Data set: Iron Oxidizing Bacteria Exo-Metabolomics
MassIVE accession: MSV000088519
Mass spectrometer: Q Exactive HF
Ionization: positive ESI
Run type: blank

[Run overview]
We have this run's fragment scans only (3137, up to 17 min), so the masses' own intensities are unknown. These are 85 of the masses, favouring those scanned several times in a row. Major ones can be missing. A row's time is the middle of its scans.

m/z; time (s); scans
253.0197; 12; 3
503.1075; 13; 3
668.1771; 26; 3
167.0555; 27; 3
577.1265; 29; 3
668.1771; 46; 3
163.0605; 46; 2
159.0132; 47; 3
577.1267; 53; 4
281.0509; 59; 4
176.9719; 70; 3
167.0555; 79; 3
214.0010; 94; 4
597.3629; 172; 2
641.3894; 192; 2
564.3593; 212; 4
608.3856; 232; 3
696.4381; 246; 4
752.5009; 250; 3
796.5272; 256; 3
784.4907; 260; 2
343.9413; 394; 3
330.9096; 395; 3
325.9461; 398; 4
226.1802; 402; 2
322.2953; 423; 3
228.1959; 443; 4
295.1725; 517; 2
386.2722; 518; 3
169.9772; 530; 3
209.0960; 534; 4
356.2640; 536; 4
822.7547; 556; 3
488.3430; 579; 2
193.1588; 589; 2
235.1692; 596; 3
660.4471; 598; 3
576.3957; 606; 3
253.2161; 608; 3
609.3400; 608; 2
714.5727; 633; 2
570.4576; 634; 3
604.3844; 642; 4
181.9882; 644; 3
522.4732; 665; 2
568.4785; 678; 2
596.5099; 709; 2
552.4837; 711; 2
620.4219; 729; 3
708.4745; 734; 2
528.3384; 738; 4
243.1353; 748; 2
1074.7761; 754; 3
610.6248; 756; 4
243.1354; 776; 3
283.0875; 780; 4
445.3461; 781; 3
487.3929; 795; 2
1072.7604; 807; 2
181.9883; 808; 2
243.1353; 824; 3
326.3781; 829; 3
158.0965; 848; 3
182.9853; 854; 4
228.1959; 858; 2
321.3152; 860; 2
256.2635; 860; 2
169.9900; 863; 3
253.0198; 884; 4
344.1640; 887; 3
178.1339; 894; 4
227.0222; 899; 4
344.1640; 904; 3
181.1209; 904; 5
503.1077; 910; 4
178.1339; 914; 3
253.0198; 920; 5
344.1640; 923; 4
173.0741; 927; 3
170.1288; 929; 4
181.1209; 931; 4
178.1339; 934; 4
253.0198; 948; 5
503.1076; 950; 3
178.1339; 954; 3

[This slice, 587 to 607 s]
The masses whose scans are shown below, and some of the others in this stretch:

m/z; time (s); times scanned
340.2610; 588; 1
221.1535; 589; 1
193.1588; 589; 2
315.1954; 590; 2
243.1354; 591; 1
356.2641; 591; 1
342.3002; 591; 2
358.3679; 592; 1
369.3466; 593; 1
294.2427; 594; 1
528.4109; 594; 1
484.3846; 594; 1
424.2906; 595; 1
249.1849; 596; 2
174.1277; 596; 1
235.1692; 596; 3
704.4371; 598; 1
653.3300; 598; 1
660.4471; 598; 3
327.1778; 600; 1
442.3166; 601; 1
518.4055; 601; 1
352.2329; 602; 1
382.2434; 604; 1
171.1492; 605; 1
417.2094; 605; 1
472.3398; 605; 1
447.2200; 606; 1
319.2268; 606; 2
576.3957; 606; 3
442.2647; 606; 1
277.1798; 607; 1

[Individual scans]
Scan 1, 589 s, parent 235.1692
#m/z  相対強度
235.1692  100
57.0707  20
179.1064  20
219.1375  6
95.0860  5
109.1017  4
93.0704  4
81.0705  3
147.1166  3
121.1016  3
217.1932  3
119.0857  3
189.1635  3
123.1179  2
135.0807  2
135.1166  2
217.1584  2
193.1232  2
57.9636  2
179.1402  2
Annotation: Ion C15H23O2+, likely [M+H]+ of C15H22O2; structure open.
Structure candidates for C15H22O2 [M+H]+, most likely first:
3,5-Ditert-butyl-4-hydroxybenzaldehyde, CC(C)(C)c1cc(C=O)cc(C(C)(C)C)c1O (21%)
3,5-Di-tert-butylsalicylaldehyde, CC(C)(C)c1cc(C=O)c(O)c(C(C)(C)C)c1 (13%)
3,5-Di-tert-butylbenzoic acid, CC(C)(C)c1cc(C(=O)O)cc(C(C)(C)C)c1 (4%)
not listed (62%)
Assigned peaks:
57.0707 C4H9+
81.0705 C6H9+
93.0704 C7H9+
95.0860 C7H11+
109.1017 C8H13+
119.0857 C9H11+
121.1016 C9H13+
123.1179 C9H15+
135.0807 C9H11O+
135.1166 C10H15+
147.1166 C11H15+
179.1064 C11H15O2+
189.1635 C14H21+
193.1232 C12H17O2+
235.1692 C15H23O2+ (precursor)

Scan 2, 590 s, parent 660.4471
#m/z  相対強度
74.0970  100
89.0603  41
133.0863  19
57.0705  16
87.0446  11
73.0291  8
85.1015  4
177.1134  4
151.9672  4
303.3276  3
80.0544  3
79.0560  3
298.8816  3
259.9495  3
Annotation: Tentative formulas, best first: C38H62NO8+, score 0.85. The first would be C38H61NO8 as [M+H]+. Assuming C38H62NO8+: assigned ions: 87.0446 C4H7O2+, 85.1015 C6H13+, 74.0970 C4H12N+, 73.0291 C3H5O2+, 57.0705 C4H9+.

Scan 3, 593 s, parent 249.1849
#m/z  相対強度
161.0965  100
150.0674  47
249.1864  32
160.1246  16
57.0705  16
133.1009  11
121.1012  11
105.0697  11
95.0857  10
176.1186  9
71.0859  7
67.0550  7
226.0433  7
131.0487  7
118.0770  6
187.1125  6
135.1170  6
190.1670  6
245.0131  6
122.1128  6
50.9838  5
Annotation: Ion C16H25O2+, likely [M+H]+ of C16H24O2; structure open.
Assigned peaks:
57.0705 C4H9+
67.0550 C5H7+
71.0859 C5H11+
95.0857 C7H11+
105.0697 C8H9+
121.1012 C9H13+
131.0487 C9H7O+
133.1009 C10H13+
135.1170 C10H15+
150.0674 C9H10O2+•
160.1246 C12H16+•
161.0965 C11H13O+
187.1125 C13H15O+
249.1864 C16H25O2+ (precursor)

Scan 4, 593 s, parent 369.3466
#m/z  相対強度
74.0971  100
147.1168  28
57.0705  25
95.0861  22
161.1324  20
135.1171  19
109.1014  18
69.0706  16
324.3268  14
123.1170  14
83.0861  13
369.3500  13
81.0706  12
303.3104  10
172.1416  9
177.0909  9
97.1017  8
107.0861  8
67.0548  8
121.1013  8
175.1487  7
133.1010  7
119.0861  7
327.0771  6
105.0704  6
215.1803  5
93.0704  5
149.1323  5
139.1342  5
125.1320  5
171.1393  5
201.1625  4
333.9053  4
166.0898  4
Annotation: Neutral losses: CH3NO to 324.3268. Fragments with one fitting formula: 147.1168 C11H15+, 135.1171 C10H15+, 123.1170 C9H15+, 121.1013 C9H13+, 119.0861 C9H11+, 109.1014 C8H13+, 107.0861 C8H11+, 105.0704 C8H9+, 97.1017 C7H13+, 95.0861 C7H11+, 93.0704 C7H9+, 83.0861 C6H11+, 81.0706 C6H9+, 74.0971 C4H12N+, 69.0706 C5H9+, 67.0548 C5H7+, 57.0705 C4H9+. Tentative formulas, best first: C22H45N2O2+, score 0.19.

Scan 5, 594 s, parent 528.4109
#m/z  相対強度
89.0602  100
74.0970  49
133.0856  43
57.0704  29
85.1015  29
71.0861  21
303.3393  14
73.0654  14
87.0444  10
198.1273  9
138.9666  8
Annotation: The ion is C26H58NO9+.
Assigned peaks:
57.0704 C4H9+
71.0861 C5H11+
73.0654 C4H9O+
85.1015 C6H13+
87.0444 C4H7O2+
89.0602 C4H9O2+
133.0856 C6H13O3+

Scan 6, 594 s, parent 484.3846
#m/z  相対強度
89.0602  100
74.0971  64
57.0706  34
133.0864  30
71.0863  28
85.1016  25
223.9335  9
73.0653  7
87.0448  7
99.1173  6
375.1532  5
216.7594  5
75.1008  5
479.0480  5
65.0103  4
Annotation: The ion is C24H54NO8+. Likely class: Organooxygen compounds.
Assigned peaks:
57.0706 C4H9+
71.0863 C5H11+
73.0653 C4H9O+
85.1016 C6H13+
87.0448 C4H7O2+
89.0602 C4H9O2+
99.1173 C7H15+
133.0864 C6H13O3+

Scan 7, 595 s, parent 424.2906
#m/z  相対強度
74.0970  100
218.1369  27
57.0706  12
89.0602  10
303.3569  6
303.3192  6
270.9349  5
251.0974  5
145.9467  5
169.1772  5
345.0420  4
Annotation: Fragments with one fitting formula: 89.0602 C4H9O2+, 74.0970 C4H12N+. Tentative formulas, best first: C20H42NO8+, score 0.30.

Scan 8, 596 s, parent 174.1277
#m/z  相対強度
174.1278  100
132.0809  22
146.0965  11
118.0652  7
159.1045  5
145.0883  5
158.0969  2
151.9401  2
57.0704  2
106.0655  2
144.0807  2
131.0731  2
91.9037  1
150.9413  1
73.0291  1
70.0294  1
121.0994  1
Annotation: [M+H]+ of C12H15N, probably 2,2,4-Trimethyl-1,2-dihydroquinoline, CC1=CC(C)(C)Nc2ccccc21. Likely class: Quinolines and derivatives.
Structure candidates for C12H15N [M+H]+, most likely first:
2,2,4-Trimethyl-1,2-dihydroquinoline, CC1=CC(C)(C)Nc2ccccc21 (85%)
not listed (15%)
Assigned peaks:
57.0704 C4H9+
106.0655 C7H8N+
118.0652 C8H8N+
132.0809 C9H10N+
144.0807 C10H10N+
145.0883 C10H11N+•
146.0965 C10H12N+
158.0969 C11H12N+
159.1045 C11H13N+•
174.1278 C12H16N+ (precursor)

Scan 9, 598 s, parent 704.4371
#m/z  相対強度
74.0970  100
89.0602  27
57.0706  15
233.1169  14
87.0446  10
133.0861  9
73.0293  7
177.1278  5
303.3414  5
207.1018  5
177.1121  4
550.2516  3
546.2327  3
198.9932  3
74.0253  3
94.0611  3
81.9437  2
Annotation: Fragments with one fitting formula: 133.0861 C6H13O3+, 89.0602 C4H9O2+, 87.0446 C4H7O2+, 74.0970 C4H12N+, 57.0706 C4H9+. Possible markers: 89.0602 (polyethylene glycol unit).

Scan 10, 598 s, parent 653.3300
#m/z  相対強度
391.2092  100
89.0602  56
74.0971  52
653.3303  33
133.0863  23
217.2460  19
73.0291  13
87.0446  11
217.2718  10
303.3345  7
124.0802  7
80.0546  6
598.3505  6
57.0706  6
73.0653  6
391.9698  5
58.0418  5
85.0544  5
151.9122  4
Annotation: Fragments with one fitting formula: 133.0863 C6H13O3+, 89.0602 C4H9O2+, 87.0446 C4H7O2+, 74.0971 C4H12N+, 73.0653 C4H9O+, 73.0291 C3H5O2+, 57.0706 C4H9+. Possible markers: 133.0863 (polyethylene glycol unit), 89.0602 (polyethylene glycol unit).

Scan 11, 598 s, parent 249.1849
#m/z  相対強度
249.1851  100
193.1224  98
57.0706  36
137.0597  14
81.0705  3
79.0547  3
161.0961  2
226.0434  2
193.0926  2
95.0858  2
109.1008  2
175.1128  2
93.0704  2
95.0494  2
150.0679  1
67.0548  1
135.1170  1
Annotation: The ion is C16H25O2+.
Assigned peaks:
57.0706 C4H9+
137.0597 C8H9O2+
193.1224 C12H17O2+
249.1851 C16H25O2+ (precursor)

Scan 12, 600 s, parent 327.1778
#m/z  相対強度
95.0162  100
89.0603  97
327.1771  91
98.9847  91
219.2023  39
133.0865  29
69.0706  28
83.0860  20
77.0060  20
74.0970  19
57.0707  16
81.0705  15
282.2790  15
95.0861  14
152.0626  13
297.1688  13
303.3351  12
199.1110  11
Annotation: Neutral losses: CH2O to 297.1688. Fragments with one fitting formula: 133.0865 C6H13O3+, 95.0861 C7H11+, 89.0603 C4H9O2+, 83.0860 C6H11+, 81.0705 C6H9+, 74.0970 C4H12N+, 69.0706 C5H9+. Possible markers: 133.0865 (polyethylene glycol unit), 89.0603 (polyethylene glycol unit).

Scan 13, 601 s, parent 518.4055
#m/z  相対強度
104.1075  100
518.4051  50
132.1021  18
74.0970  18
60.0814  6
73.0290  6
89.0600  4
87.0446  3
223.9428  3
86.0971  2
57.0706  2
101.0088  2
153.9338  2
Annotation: The ion is C28H56NO7+.
Assigned peaks:
60.0814 C3H10N+
73.0290 C3H5O2+
74.0970 C4H12N+
104.1075 C5H14NO+
132.1021 C6H14NO2+
518.4051 C28H56NO7+ (precursor)

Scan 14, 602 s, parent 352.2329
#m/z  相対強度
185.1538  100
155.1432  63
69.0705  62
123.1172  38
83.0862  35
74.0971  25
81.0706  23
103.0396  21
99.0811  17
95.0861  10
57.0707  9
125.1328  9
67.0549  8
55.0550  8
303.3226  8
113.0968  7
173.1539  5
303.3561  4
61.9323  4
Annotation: The ion is C16H34NO7+. Likely class: Carboxylic acids and derivatives.
Assigned peaks:
55.0550 C4H7+
57.0707 C4H9+
67.0549 C5H7+
69.0705 C5H9+
81.0706 C6H9+
83.0862 C6H11+
95.0861 C7H11+
99.0811 C6H11O+
103.0396 C4H7O3+
113.0968 C7H13O+
123.1172 C9H15+
125.1328 C9H17+
155.1432 C10H19O+
173.1539 C10H21O2+
185.1538 C11H21O2+

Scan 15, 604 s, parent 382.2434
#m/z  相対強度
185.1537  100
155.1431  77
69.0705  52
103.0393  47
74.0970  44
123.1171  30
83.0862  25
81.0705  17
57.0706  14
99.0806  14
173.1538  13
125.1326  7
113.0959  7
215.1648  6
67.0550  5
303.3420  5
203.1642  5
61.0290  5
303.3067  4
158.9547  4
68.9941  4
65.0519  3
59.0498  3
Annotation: The ion is C17H36NO8+.
Assigned peaks:
57.0706 C4H9+
61.0290 C2H5O2+
67.0550 C5H7+
69.0705 C5H9+
81.0705 C6H9+
83.0862 C6H11+
99.0806 C6H11O+
103.0393 C4H7O3+
113.0959 C7H13O+
123.1171 C9H15+
125.1326 C9H17+
155.1431 C10H19O+
173.1538 C10H21O2+
185.1537 C11H21O2+
203.1642 C11H23O3+
215.1648 C12H23O3+

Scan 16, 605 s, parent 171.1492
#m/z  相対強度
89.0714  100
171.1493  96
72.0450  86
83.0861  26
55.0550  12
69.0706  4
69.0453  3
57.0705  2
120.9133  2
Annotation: Ion C9H19N2O+, likely [M+H]+ of C9H18N2O; structure open.
Structure candidates for C9H18N2O [M+H]+, most likely first:
3-Cyclohexyl-1,1-dimethylurea, CN(C)C(=O)NC1CCCCC1 (14%)
not listed (86%)
Assigned peaks:
55.0550 C4H7+
72.0450 C3H6NO+
83.0861 C6H11+
89.0714 C3H9N2O+
171.1493 C9H19N2O+ (precursor)

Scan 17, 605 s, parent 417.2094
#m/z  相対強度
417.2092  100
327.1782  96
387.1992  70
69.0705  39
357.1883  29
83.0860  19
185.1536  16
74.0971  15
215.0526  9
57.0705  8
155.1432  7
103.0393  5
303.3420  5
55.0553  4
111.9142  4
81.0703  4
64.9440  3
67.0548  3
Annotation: Neutral losses: CH2O to 387.1992, C2H4O2 to 357.1883. Fragments with one fitting formula: 155.1432 C10H19O+, 103.0393 C4H7O3+, 83.0860 C6H11+, 74.0971 C4H12N+, 69.0705 C5H9+, 57.0705 C4H9+.

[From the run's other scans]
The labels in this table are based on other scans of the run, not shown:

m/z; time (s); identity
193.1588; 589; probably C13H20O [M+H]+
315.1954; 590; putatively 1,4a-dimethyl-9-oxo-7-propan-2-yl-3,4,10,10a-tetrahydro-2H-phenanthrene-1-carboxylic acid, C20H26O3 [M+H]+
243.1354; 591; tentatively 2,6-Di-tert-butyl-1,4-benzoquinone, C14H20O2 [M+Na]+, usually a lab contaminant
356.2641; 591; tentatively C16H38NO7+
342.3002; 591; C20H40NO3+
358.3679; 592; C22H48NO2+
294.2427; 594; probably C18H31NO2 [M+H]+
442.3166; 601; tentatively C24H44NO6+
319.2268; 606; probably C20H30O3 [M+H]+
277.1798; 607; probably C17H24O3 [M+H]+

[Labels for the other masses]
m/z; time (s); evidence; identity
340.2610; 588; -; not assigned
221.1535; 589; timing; probably [M+H]+ of the molecule that gives 243.1354 (tentatively 2,6-Di-tert-butyl-1,4-benzoquinone), usually a lab contaminant
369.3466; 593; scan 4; not assigned
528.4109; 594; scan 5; C26H58NO9+
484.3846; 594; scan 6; C24H54NO8+
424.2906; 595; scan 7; not assigned
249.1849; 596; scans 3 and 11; probably C16H24O2 [M+H]+
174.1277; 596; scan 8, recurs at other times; likely 2,2,4-Trimethyl-1,2-dihydroquinoline, C12H15N [M+H]+, usually a lab contaminant (perhaps background, or a peak's tail)
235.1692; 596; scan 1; probably C15H22O2 [M+H]+
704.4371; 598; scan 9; not assigned
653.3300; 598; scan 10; not assigned
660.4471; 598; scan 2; not assigned
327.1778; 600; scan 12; not assigned
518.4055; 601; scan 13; C28H56NO7+
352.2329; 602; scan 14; C16H34NO7+
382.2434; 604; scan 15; C17H36NO8+
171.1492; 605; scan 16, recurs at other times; probably C9H18N2O [M+H]+ (perhaps background, or a peak's tail)
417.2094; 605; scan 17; not assigned
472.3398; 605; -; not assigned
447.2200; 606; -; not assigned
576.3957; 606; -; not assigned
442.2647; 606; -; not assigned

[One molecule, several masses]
- At 591 s, 2 masses probably come from one molecule, tentatively 2,6-Di-tert-butyl-1,4-benzoquinone (C14H20O2), usually a lab contaminant: 243.1354 [M+Na]+ and 221.1535 [M+H]+.